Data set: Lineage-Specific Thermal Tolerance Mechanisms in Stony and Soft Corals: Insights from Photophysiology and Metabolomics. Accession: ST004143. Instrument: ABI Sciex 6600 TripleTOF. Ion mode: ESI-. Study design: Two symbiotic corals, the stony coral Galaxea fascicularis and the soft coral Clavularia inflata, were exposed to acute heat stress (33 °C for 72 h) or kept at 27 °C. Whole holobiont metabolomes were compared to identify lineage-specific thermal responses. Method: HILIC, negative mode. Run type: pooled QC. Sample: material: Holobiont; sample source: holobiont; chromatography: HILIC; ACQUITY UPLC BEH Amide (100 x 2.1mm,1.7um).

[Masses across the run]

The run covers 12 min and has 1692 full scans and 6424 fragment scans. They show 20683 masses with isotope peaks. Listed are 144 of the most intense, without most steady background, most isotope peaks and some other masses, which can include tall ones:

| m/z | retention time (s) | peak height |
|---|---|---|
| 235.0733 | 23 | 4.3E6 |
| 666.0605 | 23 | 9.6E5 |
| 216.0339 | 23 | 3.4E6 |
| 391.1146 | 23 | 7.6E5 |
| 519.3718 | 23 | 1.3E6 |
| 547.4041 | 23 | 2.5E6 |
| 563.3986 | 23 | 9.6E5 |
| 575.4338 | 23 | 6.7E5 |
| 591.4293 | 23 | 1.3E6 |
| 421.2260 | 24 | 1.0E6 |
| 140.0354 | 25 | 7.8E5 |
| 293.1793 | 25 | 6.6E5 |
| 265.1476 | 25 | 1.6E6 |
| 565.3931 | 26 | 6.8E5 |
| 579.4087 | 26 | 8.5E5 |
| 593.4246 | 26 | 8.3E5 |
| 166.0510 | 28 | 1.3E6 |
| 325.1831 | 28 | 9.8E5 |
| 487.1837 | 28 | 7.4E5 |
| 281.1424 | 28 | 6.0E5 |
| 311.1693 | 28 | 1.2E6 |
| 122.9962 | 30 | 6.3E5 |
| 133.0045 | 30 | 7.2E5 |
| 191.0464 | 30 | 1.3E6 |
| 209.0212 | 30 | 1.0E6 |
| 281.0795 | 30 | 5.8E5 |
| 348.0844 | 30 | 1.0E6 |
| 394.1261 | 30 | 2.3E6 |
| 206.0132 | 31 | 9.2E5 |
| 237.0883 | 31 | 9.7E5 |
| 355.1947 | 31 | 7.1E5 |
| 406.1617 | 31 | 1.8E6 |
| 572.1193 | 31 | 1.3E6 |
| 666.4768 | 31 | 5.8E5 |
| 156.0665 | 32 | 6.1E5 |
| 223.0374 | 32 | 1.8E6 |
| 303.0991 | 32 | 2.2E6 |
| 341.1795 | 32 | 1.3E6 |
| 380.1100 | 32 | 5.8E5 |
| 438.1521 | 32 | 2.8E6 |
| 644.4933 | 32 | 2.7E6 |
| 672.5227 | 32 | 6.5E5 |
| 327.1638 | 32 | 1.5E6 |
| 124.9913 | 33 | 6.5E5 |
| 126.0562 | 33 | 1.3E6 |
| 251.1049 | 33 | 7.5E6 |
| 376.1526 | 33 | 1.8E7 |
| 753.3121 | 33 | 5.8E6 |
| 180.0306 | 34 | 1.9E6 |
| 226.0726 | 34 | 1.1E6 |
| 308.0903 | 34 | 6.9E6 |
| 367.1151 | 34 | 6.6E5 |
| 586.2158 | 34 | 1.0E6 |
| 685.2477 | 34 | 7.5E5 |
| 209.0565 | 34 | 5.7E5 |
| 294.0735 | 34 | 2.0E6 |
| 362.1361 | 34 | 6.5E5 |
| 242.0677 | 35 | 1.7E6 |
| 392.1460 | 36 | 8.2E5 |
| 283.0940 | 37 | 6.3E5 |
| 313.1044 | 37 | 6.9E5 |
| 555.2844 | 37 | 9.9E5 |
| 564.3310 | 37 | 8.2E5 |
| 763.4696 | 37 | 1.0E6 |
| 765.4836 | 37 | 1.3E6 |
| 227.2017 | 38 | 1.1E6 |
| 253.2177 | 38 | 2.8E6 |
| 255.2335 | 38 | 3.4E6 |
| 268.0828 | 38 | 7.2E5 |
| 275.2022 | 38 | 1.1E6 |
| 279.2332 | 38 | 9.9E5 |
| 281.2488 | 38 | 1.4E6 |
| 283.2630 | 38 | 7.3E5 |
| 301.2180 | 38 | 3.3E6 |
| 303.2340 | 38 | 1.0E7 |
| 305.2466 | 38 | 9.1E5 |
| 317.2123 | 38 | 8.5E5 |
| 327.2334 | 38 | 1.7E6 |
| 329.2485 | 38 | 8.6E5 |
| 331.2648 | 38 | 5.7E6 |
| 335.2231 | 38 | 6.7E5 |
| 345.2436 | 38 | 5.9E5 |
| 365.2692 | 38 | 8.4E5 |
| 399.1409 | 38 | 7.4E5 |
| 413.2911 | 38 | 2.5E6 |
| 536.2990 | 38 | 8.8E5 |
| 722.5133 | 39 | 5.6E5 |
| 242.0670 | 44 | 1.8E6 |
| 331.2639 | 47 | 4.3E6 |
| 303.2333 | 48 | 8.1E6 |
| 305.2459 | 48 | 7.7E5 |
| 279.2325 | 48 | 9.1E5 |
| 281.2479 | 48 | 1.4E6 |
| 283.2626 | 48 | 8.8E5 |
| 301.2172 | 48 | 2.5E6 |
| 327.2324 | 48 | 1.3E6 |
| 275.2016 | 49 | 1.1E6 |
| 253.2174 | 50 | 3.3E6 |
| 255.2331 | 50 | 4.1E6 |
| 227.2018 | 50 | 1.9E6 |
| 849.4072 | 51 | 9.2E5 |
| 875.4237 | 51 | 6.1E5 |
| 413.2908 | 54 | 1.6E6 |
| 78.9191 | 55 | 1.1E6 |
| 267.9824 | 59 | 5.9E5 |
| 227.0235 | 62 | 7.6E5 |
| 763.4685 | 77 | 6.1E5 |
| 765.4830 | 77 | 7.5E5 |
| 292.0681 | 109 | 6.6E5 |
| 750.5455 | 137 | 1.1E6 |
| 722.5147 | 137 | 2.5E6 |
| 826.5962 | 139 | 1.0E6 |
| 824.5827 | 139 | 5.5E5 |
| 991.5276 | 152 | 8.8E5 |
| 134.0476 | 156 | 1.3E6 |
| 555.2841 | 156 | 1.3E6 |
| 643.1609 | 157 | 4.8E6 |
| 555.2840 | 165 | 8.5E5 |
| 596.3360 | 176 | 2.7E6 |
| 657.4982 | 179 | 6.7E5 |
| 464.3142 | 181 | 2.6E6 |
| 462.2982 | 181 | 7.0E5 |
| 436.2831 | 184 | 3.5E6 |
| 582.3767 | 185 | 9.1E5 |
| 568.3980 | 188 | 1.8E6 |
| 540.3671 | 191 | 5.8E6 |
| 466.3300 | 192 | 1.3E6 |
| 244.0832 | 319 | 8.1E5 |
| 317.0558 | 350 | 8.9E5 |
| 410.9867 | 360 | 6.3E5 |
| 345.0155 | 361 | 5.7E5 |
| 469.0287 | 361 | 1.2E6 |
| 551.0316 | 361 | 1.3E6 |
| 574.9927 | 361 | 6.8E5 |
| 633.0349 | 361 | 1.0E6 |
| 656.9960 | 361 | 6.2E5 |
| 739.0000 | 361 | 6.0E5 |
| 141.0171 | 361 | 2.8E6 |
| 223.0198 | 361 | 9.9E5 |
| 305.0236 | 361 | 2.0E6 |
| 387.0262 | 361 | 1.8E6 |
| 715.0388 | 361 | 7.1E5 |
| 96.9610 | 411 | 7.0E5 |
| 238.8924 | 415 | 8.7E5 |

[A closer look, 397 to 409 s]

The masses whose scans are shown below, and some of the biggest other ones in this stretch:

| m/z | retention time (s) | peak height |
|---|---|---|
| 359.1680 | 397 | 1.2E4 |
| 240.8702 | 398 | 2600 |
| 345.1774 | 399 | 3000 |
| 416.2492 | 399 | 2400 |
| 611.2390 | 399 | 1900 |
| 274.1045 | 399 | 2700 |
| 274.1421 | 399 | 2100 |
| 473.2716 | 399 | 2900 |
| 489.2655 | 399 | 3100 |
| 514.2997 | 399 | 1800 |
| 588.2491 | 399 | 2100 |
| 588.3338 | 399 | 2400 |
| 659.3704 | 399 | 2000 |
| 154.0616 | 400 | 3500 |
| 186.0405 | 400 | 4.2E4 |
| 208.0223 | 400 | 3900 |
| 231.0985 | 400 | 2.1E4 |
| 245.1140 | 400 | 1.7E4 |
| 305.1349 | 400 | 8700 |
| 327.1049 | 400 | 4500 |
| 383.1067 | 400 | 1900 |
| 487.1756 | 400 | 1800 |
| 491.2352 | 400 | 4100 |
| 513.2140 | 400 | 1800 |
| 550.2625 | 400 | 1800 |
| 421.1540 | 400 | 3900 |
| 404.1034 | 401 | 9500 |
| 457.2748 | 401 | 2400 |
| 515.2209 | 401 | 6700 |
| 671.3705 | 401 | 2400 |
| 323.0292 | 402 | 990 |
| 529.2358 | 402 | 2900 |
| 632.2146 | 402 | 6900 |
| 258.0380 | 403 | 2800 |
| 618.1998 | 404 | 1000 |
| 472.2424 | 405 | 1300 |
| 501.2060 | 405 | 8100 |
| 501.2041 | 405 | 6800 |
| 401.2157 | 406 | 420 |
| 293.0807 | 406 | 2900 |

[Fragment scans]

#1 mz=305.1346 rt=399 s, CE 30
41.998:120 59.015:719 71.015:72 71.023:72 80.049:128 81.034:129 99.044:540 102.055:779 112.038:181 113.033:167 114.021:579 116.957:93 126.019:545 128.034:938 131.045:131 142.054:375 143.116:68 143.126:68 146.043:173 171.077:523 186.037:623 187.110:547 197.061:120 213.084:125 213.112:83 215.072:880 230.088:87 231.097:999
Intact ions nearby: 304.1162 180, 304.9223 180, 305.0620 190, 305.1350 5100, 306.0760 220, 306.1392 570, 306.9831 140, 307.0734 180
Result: Tentative composition C12H21N2O7-. This ion alone may not settle the call. Confidence 0.67.
Peak formulas, by exact mass:
  m/z 231.097 C9H15N2O5- (C3H6O2 lost)
  m/z 213.112 C11H17O4- (CH4N2O3 lost)
  m/z 187.110 C8H15N2O3- (C4H6O4 lost)
  m/z 171.077 C7H11N2O3- (C5H10O4 lost)
  m/z 131.045 C4H7N2O3- (C8H14O4 lost)
  m/z 128.034 C5H6NO3- (C7H15NO4 lost)
  m/z 126.019 C5H4NO3- (C7H17NO4 lost)
  m/z 114.021 C4H4NO3- (C8H17NO4 lost)
  m/z 102.055 C4H8NO2-
  m/z 99.044 C5H7O2-
  m/z 81.034 C5H5O-
  m/z 80.049 C5H6N-
  m/z 71.015 C3H3O2-
  m/z 59.015 C2H3O2-
  m/z 41.998 CNO-

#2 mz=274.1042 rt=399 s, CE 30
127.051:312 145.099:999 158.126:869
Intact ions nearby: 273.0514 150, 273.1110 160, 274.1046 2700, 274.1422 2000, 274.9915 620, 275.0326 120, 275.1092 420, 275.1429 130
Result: Ion formula C10H16N3O6-; adduct and structure open. This scan alone may not settle the call.

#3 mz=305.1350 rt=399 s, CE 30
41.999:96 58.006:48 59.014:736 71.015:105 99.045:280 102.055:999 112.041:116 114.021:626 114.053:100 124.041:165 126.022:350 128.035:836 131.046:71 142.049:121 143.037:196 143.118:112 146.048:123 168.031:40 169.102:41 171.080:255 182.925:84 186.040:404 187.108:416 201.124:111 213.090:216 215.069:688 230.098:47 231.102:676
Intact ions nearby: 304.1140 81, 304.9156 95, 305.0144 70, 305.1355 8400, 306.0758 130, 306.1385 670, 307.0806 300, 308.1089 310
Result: Tentative composition C12H21N2O7-. This ion alone may not settle the call. Confidence 0.70.
Peak formulas, by exact mass:
  m/z 201.124 C9H17N2O3- (C3H4O4 lost)
  m/z 187.108 C8H15N2O3- (C4H6O4 lost)
  m/z 186.040 C7H8NO5- (C5H13NO2 lost)
  m/z 143.118 C7H15N2O- (C5H6O6 lost)
  m/z 131.046 C4H7N2O3- (C8H14O4 lost)
  m/z 128.035 C5H6NO3- (C7H15NO4 lost)
  m/z 124.041 C6H6NO2- (C6H15NO5 lost)
  m/z 112.041 C5H6NO2- (C7H15NO5 lost)
  m/z 102.055 C4H8NO2-
  m/z 99.045 C5H7O2-
  m/z 71.015 C3H3O2-
  m/z 59.014 C2H3O2-
  m/z 41.999 CNO-

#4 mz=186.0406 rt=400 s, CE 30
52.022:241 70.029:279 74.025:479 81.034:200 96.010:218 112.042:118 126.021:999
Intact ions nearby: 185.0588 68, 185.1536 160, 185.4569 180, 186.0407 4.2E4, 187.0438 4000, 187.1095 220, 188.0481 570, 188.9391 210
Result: Tentative composition C7H8NO5-. This scan alone may not settle the call. Some main peaks are unassigned, so the spectrum may be mixed.

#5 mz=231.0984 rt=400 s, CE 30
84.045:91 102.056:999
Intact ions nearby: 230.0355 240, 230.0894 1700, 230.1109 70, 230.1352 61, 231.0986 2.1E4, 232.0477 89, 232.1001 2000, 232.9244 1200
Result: Ion C9H15N2O5-, likely [M-H]- of C9H16N2O5; structure open. This scan alone may not settle the call. Confidence 0.84.
Peak formulas, by exact mass:
  m/z 102.056 C4H8NO2- (C5H7NO3 lost)
  m/z 84.045 C4H6NO- (C5H9NO4 lost)

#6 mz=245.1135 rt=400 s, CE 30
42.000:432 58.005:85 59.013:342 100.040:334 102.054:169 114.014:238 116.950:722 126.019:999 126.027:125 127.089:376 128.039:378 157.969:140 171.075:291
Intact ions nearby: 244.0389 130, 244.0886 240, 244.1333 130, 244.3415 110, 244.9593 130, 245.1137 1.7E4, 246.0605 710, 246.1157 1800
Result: Elutes with scan 1, and together they fit one molecule, C10H18N2O5, as [M+CH3COO]- there and [M-H]- here. That would make the ion C10H17N2O5-.
Peak formulas, by exact mass:
  m/z 126.019 C5H4NO3- (C5H13NO2 lost)
  m/z 100.040 C4H6NO2- (C6H11NO3 lost)
  m/z 59.013 C2H3O2- (C8H14N2O3 lost)
  m/z 42.000 CNO-

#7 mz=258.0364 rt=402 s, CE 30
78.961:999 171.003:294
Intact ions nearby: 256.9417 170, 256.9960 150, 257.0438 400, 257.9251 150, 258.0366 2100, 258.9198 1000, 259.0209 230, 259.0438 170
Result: Ion formula C6H13NO8P-; adduct and structure open. This scan alone may not settle the call. Some main peaks are unassigned, so the spectrum may be mixed.

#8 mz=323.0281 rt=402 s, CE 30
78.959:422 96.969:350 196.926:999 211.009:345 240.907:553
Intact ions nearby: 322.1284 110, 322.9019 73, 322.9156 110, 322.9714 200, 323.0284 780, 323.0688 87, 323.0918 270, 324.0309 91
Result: Ion C9H12N2O9P-, likely [M-H]- of C9H13N2O9P; structure open. Some main peaks are unassigned, so the spectrum may be mixed. The spectrum may be mixed.

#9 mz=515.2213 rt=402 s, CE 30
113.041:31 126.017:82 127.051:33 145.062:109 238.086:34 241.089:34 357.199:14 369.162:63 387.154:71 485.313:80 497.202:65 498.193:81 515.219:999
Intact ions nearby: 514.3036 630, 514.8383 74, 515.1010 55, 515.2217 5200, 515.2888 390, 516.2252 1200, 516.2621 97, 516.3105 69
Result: Neutral losses: NH3 to 498.193, C6H10O4 to 369.162.

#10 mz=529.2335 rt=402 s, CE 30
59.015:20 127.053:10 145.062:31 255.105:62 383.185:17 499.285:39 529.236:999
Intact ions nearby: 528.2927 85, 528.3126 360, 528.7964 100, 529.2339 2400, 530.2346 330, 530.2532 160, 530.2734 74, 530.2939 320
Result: Tentative composition C20H33N8O9-. This scan alone may not settle the call. Confidence 0.72.
Peak formulas, by exact mass:
  m/z 529.236 precursor
  m/z 145.062 C5H9N2O3-

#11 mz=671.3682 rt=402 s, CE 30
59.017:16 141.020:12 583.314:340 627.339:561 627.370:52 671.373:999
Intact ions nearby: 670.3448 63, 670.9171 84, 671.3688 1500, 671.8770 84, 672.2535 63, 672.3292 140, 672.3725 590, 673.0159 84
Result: Candidate ion formulas, none certain: C34H55O13-, score 0.21.

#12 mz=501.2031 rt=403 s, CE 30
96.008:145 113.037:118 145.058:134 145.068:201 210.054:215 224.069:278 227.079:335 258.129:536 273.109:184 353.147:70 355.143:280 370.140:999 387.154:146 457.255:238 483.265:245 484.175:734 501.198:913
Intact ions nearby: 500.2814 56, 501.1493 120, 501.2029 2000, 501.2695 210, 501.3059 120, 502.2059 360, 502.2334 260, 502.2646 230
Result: Tentatively NC(=O)CCC(NC(=O)C(CCC(N)=O)NC(=O)C(CC(N)=O)NC(=O)C(N)CC(N)=O)C(=O)O or a related isomer (C18H30N8O9, [M-H]-). This scan alone may not settle the call. Confidence 0.51.
Chance of each structure for C18H30N8O9 [M-H]-:
  0.34 NC(=O)CCC(NC(=O)C(CCC(N)=O)NC(=O)C(CC(N)=O)NC(=O)C(N)CC(N)=O)C(=O)O
  0.66 other
Peak formulas, by exact mass:
  m/z 484.175 C18H26N7O9- (NH3 lost)
  m/z 113.037 C4H5N2O2-
  m/z 96.008 C4H2NO2-

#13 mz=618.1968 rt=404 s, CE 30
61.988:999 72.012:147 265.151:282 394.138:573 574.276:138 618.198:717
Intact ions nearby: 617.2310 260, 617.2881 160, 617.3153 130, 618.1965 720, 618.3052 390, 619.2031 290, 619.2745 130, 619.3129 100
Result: Candidate ion formulas, none certain: C26H37NO14P-, score 0.12.

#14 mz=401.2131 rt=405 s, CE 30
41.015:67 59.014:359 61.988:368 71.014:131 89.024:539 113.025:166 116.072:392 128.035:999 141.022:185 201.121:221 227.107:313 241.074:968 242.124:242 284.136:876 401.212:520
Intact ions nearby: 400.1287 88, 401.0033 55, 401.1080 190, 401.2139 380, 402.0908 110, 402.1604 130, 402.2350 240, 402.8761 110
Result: Small ions: 128.035 C5H6NO3-, 116.072 C5H10NO2-, 113.025 C5H5O3-, 89.024 C3H5O3-, 71.014 C3H3O2-, 59.014 C2H3O2-. Possible markers: 113.025 (hexuronic acid or hexose fragment), 89.024 (lactate).

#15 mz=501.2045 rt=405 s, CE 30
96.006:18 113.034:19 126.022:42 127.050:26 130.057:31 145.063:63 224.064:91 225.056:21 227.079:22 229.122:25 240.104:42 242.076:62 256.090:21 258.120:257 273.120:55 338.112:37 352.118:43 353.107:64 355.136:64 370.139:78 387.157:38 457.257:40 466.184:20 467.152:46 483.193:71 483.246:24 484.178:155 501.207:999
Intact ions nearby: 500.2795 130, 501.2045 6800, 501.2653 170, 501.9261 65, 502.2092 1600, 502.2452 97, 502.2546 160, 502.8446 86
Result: Tentatively NC(=O)CCC(NC(=O)C(CCC(N)=O)NC(=O)C(CC(N)=O)NC(=O)C(N)CC(N)=O)C(=O)O or a related isomer (C18H30N8O9, [M-H]-). Confidence 0.52.
Chance of each structure for C18H30N8O9 [M-H]-:
  0.37 NC(=O)CCC(NC(=O)C(CCC(N)=O)NC(=O)C(CC(N)=O)NC(=O)C(N)CC(N)=O)C(=O)O
  0.63 other
Peak formulas, by exact mass:
  m/z 501.207 precursor
  m/z 484.178 C18H26N7O9- (NH3 lost)
  m/z 483.193 C18H27N8O8- (H2O lost)
  m/z 387.157 C9H23N8O9- (C9H6 lost)
  m/z 338.112 C13H16N5O6- (C5H13N3O3 lost)
  m/z 242.076 C9H12N3O5-
  m/z 127.050 C5H7N2O2-

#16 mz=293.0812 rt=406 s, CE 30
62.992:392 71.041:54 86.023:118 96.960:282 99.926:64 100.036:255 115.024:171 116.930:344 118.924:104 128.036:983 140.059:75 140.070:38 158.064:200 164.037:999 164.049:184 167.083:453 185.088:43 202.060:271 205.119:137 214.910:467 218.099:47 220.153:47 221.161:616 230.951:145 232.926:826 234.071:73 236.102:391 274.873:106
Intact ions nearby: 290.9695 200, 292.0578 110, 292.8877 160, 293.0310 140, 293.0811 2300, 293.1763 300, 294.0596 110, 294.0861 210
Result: Neutral losses: C5H7NO3 to 164.037. Small ions: 86.023 C3H4NO2-.

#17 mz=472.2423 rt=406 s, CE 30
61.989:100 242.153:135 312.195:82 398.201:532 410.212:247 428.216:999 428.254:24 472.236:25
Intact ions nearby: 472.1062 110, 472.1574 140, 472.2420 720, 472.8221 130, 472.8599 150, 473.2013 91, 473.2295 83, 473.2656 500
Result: Tentative composition C20H34N5O8-. Confidence 0.85.
Peak formulas, by exact mass:
  m/z 472.236 precursor
  m/z 428.216 C18H30N5O7- (C2H4O lost)
  m/z 398.201 C17H28N5O6- (C3H6O2 lost)
  m/z 242.153 C16H20NO-

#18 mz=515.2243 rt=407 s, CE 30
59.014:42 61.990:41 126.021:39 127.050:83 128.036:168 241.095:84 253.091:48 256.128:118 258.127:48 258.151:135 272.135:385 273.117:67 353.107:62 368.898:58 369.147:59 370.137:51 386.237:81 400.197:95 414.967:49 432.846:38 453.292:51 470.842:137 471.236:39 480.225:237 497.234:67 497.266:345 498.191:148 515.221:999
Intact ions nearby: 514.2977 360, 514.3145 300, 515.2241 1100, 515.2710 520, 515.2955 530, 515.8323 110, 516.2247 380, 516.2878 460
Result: Small ions: 59.014 C2H3O2-. The spectrum may be mixed.

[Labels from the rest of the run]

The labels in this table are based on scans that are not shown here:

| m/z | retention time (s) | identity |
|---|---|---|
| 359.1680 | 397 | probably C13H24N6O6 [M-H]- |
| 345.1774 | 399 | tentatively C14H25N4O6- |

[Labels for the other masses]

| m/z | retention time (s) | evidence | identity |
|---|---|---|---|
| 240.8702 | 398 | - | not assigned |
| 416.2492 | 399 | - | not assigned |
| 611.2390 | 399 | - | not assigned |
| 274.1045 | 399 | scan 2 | probably C10H16N3O6- |
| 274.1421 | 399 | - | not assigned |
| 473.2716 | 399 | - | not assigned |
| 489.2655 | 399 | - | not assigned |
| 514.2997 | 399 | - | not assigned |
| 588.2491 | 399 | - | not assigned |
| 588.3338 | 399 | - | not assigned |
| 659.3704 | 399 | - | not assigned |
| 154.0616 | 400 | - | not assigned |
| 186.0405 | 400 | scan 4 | tentatively C7H8NO5- (the spectrum may be mixed) |
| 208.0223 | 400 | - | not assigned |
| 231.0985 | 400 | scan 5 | probably C9H16N2O5 [M-H]- |
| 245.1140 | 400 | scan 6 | tentatively C10H17N2O5-, which with 305.1349, 491.2352 and 513.2140 fits [M-H]- of C10H18N2O5 |
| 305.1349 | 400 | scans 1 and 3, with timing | probably [M+CH3COO]- of the molecule that gives 245.1140 (tentatively C10H18N2O5) |
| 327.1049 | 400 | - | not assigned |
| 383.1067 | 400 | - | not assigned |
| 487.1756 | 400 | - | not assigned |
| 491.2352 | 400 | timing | probably [2M-H]- of the molecule that gives 245.1140 (tentatively C10H18N2O5) |
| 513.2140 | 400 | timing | probably [2M+Na-2H]- of the molecule that gives 245.1140 (tentatively C10H18N2O5) |
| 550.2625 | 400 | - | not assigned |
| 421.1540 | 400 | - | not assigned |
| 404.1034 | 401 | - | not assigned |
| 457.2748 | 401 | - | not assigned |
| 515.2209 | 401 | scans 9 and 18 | not assigned |
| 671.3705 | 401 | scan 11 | not assigned |
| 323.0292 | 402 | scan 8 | probably C9H13N2O9P [M-H]- (the spectrum may be mixed) |
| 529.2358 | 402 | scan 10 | tentatively C20H33N8O9- |
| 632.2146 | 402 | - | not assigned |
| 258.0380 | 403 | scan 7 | probably C6H13NO8P- (the spectrum may be mixed) |
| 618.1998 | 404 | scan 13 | not assigned |
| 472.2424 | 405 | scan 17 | tentatively C20H34N5O8- |
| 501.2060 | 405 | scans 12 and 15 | tentatively NC(=O)CCC(NC(=O)C(CCC(N)=O)NC(=O)C(CC(N)=O)NC(=O)C(N)CC(N)=O)C(=O)O or an isomer, C18H30N8O9 [M-H]- |
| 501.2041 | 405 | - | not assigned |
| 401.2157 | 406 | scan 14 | not assigned |
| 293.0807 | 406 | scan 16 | not assigned |

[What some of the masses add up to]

- At 400 s, 4 masses probably come from one molecule, C10H18N2O5: 245.1140 [M-H]-, 305.1349 [M+CH3COO]-, 491.2352 [2M-H]- and 513.2140 [2M+Na-2H]-.